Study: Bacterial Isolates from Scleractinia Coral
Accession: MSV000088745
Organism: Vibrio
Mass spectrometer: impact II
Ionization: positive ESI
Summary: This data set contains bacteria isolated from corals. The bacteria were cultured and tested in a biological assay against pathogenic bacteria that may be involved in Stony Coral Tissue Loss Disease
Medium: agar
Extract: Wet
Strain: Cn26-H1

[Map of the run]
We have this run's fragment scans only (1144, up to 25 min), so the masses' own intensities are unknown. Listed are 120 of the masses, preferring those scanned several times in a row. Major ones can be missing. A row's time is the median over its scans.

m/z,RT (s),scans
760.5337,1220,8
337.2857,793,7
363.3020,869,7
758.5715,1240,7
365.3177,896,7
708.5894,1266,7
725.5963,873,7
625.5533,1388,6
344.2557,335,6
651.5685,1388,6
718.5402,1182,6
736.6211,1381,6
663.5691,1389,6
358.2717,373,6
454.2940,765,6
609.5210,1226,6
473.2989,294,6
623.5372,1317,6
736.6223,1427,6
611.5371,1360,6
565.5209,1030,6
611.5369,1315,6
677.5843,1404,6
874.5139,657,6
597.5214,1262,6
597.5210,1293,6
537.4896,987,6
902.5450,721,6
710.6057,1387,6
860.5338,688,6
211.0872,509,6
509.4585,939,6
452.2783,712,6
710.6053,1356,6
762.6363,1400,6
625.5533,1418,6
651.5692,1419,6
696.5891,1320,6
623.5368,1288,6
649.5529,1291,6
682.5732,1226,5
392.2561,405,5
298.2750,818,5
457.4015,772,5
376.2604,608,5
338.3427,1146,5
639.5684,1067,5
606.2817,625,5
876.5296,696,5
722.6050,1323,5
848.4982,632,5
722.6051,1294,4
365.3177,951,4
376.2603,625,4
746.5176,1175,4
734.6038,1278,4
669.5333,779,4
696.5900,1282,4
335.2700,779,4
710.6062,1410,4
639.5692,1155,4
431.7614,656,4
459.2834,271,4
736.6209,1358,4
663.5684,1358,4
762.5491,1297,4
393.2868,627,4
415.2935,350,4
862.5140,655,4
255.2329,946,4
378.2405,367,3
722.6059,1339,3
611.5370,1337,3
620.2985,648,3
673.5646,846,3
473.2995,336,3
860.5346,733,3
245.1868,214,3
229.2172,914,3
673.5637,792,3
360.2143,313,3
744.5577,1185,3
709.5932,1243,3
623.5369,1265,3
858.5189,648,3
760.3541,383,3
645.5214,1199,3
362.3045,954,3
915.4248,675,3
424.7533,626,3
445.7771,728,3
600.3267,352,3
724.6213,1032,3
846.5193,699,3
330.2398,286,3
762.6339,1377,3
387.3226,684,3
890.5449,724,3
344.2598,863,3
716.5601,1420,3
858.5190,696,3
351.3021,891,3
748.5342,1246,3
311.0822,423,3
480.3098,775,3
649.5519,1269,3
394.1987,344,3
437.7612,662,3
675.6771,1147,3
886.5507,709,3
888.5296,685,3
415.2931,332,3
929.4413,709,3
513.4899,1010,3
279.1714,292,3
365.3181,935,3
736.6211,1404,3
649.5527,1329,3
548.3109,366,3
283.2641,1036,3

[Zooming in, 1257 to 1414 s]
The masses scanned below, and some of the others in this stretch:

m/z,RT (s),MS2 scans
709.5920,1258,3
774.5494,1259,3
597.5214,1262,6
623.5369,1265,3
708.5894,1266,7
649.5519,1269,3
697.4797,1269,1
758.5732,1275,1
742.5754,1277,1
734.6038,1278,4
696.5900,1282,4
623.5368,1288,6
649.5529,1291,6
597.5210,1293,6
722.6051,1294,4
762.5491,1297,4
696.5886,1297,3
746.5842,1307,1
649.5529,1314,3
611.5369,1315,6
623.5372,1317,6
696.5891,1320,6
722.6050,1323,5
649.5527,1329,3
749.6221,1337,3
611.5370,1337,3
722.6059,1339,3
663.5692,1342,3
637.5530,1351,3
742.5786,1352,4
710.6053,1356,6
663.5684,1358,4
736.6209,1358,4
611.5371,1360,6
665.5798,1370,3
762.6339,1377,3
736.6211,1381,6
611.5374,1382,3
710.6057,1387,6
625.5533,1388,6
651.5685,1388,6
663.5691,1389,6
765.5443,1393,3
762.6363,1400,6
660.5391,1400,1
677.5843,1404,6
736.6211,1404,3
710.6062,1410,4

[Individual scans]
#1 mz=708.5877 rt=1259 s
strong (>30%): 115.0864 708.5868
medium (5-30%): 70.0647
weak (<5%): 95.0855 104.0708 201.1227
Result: By mass alone: 115.0864 C5H11N2O+, 70.0647 C4H8N+. No confident formula. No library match.

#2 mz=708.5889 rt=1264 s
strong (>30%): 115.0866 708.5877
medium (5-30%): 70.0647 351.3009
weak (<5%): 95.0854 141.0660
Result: By mass alone: 115.0866 C5H11N2O+, 70.0647 C4H8N+. Ranked ion formulas (unconfirmed): C41H78N3O6+, score 0.09. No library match.

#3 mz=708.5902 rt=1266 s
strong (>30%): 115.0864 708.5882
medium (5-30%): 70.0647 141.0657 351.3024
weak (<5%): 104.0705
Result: By mass alone: 141.0657 C6H9N2O2+, 115.0864 C5H11N2O+, 70.0647 C4H8N+. No confident formula. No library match.

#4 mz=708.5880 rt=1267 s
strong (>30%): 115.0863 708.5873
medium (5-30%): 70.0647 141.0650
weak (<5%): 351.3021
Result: By mass alone: 115.0863 C5H11N2O+, 70.0647 C4H8N+. No confident formula. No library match.

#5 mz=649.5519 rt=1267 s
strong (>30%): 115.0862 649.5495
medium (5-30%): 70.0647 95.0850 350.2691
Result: Likely formula C39H72N2O5 ([M+H]+, ion C39H73N2O5+). (p = 0.91).
Candidates for C39H72N2O5 [M+H]+, with the chance of each: CCCCCCC=CCCCCCCCC(=O)OC(C=CCCCCCCCC)CCCCCCC(=O)NC(CCCN)C(=O)O (6%); CCCCCC=CCC=CCCCCCCCC(=O)OC(CCCCCCCC)CCCCCCC(=O)NC(CCCN)C(=O)O (6%); not listed (88%)
Fragment ions: 70.0647 = C4H8N+; 95.0850 = C7H11+; 115.0862 = C5H11N2O+; 350.2691 = C21H36NO3+; 649.5495 = C39H73N2O5+ precursor

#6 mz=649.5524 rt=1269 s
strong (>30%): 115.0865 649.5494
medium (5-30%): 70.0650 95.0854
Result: Best ion formula, uncertain: C39H73N2O5+. (p = 0.64).
Fragment ions: 70.0650 = C4H8N+; 95.0854 = C7H11+; 115.0865 = C5H11N2O+; 649.5494 = C39H73N2O5+ precursor

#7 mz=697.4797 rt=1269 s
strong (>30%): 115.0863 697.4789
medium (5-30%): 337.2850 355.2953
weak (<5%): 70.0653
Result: Best ion formula, uncertain: C41H65N2O7+. (p = 0.59).
Fragment ions: 70.0653 = C4H8N+; 115.0863 = C5H11N2O+; 337.2850 = C20H37N2O2+; 355.2953 = C20H39N2O3+; 697.4789 = C41H65N2O7+ precursor

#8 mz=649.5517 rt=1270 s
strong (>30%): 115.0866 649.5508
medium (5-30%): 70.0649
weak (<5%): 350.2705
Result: Tentatively CCCCCCC=CCC=CCCCCCCCCCC(=O)OC(CCCCCC)CCCCCC(=O)NC(CCCN)C(=O)O or a related isomer (C39H72N2O5, [M+H]+). A better scan would help confirm this. (p = 0.51).
Fragment ions: 70.0649 = C4H8N+; 115.0866 = C5H11N2O+; 350.2705 = C21H36NO3+; 649.5508 = C39H73N2O5+ precursor

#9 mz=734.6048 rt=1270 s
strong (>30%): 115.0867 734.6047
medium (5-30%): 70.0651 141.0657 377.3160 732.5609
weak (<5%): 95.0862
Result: By mass alone: 141.0657 C6H9N2O2+, 115.0867 C5H11N2O+, 70.0651 C4H8N+. No confident formula. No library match.

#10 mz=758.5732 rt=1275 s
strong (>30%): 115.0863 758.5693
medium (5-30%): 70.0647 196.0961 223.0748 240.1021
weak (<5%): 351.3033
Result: Ion formula C42H81NO8P+; adduct and structure open. A better scan would help confirm this. Some main peaks are unassigned, so the spectrum may be mixed.

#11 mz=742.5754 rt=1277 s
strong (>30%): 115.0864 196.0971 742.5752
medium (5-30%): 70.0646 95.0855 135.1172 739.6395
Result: By mass alone: 135.1172 C10H15+, 115.0864 C5H11N2O+, 95.0855 C7H11+, 70.0646 C4H8N+. Ranked ion formulas (unconfirmed): C44H76N3O6+, score 0.10. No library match.

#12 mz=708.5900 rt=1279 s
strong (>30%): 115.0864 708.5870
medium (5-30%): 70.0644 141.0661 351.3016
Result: By mass alone: 141.0661 C6H9N2O2+, 115.0864 C5H11N2O+, 70.0644 C4H8N+. No confident formula. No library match.

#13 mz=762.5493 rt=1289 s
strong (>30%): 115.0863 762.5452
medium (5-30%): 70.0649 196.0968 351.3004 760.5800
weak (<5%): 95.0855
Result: By mass alone: 115.0863 C5H11N2O+, 70.0649 C4H8N+. No confident formula. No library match.

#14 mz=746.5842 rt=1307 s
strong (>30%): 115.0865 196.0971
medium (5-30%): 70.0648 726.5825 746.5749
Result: By mass alone: 115.0865 C5H11N2O+, 70.0648 C4H8N+. No confident formula. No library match.

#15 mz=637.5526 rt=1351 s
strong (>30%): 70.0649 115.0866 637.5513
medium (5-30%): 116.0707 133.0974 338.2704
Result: Likely formula C38H72N2O5 ([M+H]+, ion C38H73N2O5+). (p = 0.95). Class: Carboxylic acids and derivatives.
Candidates for C38H72N2O5 [M+H]+, with the chance of each: CCCCCCCCC=CCCCCCCCC(=O)OC(CCCCCCC)CCCCCCC(=O)NC(CCCN)C(=O)O (12%); CCCCCCC=CCCCCCCCC(=O)OC(CCCCCCCC)CCCCCCCC(=O)NC(CCCN)C(=O)O (4%); CCCCCCCCC=CCCCCCCCC(=O)OC(CCCCCCCCCCCC)CC(=O)NC(CCCN)C(=O)O (in silico) (4%); CCCCCCCCC=CCCCCCCCCCC(=O)OC(CCCCCC)CCCCCC(=O)NC(CCCN)C(=O)O (3%); not listed (77%)
Fragment ions: 70.0649 = C4H8N+; 115.0866 = C5H11N2O+; 116.0707 = C5H10NO2+; 133.0974 = C5H13N2O2+; 338.2704 = C20H36NO3+; 637.5513 = C38H73N2O5+ precursor

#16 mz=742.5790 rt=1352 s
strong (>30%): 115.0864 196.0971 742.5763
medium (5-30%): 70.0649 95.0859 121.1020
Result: Best ion formula, uncertain: C44H81KNO5+. Another ion of the same compound would help confirm this. (p = 0.59).
Fragment ions: 70.0649 = C4H8N+; 95.0859 = C7H11+; 121.1020 = C9H13+; 196.0971 = C10H14NO3+; 742.5763 = C44H81KNO5+ precursor

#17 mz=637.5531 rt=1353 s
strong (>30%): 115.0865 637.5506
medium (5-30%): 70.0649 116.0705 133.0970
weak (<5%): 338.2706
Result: Likely formula C38H72N2O5 ([M+H]+, ion C38H73N2O5+). (p = 0.94). Class: Carboxylic acids and derivatives.
Candidates for C38H72N2O5 [M+H]+, with the chance of each: CCCCCCCCC=CCCCCCCCC(=O)OC(CCCCCCC)CCCCCCC(=O)NC(CCCN)C(=O)O (12%); CCCCCCC=CCCCCCCCC(=O)OC(CCCCCCCC)CCCCCCCC(=O)NC(CCCN)C(=O)O (4%); CCCCCCCCC=CCCCCCCCC(=O)OC(CCCCCCCCCCCC)CC(=O)NC(CCCN)C(=O)O (in silico) (4%); CCCCCCCCC=CCCCCCCCCCC(=O)OC(CCCCCC)CCCCCC(=O)NC(CCCN)C(=O)O (3%); not listed (77%)
Fragment ions: 70.0649 = C4H8N+; 115.0865 = C5H11N2O+; 116.0705 = C5H10NO2+; 133.0970 = C5H13N2O2+; 637.5506 = C38H73N2O5+ precursor

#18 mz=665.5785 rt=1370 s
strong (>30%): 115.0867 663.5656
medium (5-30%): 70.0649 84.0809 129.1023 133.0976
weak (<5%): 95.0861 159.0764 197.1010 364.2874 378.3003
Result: By mass alone: 133.0976 C5H13N2O2+, 129.1023 C6H13N2O+, 115.0867 C5H11N2O+, 84.0809 C5H10N+, 70.0649 C4H8N+. No confident formula. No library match.

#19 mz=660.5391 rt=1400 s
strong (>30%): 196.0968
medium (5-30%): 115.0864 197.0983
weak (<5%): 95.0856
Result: Best ion formula, uncertain: C44H70NO3+. (p = 0.62).
Candidates for C44H69NO3 [M+H]+, with the chance of each: COc1c(C)c(CC=C(C)CCC=C(C)CCC=C(C)CCC=C(C)CCC=C(C)CCC=C(C)CCC=C(C)C)c(O)c(OC)c1N (in silico) (10%); CNc1c(O)c(C)c(CC=C(C)CCC=C(C)CCC=C(C)CCC=C(C)CCC=C(C)CCC=C(C)CCC=C(C)C)c(O)c1OC (in silico) (5%); not listed (85%)
Fragment ions: 95.0856 = C7H11+; 196.0968 = C10H14NO3+

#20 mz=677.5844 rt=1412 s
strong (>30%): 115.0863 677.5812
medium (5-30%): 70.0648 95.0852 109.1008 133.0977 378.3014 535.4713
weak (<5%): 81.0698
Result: Likely formula C41H76N2O5 ([M+H]+, ion C41H77N2O5+). (p = 0.89).
Candidates for C41H76N2O5 [M+H]+, with the chance of each: CCCCCCCCC=CCCCCCCCC(=O)OC(C=CCCCCCCCC)CCCCCCC(=O)NC(CCCN)C(=O)O (18%); CCCCCC=CCC=CCCCCCCCC(=O)OC(CCCCCCCCC)CCCCCCCC(=O)NC(CCCN)C(=O)O (6%); CCCCCC=CCC=CCCCCCCCCCC(=O)OC(CCCCCCCC)CCCCCCC(=O)NC(CCCN)C(=O)O (4%); CCCCCCC=CCC=CCCCCCCCC(=O)OC(CCCCCCCC)CCCCCCCC(=O)NC(CCCN)C(=O)O (4%); CCCCCCC=CCC=CCCCCCCCCCC(=O)OC(CCCCCCC)CCCCCCC(=O)NC(CCCN)C(=O)O (4%); not listed (64%)
Fragment ions: 70.0648 = C4H8N+; 81.0698 = C6H9+; 95.0852 = C7H11+; 109.1008 = C8H13+; 115.0863 = C5H11N2O+; 133.0977 = C5H13N2O2+; 378.3014 = C23H40NO3+; 535.4713 = C34H63O4+; 677.5812 = C41H77N2O5+ precursor

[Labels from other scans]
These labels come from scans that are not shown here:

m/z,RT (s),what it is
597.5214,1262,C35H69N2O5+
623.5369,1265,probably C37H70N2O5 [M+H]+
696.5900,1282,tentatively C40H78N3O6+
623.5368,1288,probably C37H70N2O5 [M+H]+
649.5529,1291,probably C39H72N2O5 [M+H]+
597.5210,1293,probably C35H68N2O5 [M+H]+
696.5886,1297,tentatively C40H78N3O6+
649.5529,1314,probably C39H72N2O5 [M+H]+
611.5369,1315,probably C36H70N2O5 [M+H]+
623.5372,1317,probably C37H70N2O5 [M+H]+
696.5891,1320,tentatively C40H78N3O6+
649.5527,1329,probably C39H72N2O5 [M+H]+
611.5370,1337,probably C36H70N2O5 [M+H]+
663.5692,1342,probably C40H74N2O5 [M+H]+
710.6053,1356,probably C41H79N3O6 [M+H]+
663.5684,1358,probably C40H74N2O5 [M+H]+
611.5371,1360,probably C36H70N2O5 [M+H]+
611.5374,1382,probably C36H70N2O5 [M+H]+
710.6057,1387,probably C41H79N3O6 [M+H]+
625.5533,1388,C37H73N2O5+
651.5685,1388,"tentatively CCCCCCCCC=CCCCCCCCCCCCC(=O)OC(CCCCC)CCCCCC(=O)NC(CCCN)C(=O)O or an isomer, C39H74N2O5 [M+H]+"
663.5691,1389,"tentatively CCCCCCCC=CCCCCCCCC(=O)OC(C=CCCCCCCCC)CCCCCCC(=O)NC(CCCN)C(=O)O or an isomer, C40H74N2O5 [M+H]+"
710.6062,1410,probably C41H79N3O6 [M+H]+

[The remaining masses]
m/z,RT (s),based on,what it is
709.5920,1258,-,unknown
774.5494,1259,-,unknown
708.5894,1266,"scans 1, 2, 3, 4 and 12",unknown
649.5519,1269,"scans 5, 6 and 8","tentatively CCCCCCC=CCC=CCCCCCCCCCC(=O)OC(CCCCCC)CCCCCC(=O)NC(CCCN)C(=O)O or an isomer, C39H72N2O5 [M+H]+"
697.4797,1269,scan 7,tentatively C41H65N2O7+
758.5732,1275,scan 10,probably C42H81NO8P+ (the spectrum may be mixed)
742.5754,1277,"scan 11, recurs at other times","unknown (perhaps background, or a peak's tail)"
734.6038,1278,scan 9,unknown
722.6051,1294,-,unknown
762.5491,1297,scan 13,unknown
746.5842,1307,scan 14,unknown
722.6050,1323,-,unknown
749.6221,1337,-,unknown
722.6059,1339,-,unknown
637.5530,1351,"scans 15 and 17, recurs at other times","probably C38H72N2O5 [M+H]+ (perhaps background, or a peak's tail)"
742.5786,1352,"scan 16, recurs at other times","tentatively C44H81KNO5+ (perhaps background, or a peak's tail)"
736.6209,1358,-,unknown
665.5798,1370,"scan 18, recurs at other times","unknown (perhaps background, or a peak's tail)"
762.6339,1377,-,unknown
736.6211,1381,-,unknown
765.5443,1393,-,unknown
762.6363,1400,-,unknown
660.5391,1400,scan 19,tentatively C44H70NO3+
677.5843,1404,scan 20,probably C41H76N2O5 [M+H]+
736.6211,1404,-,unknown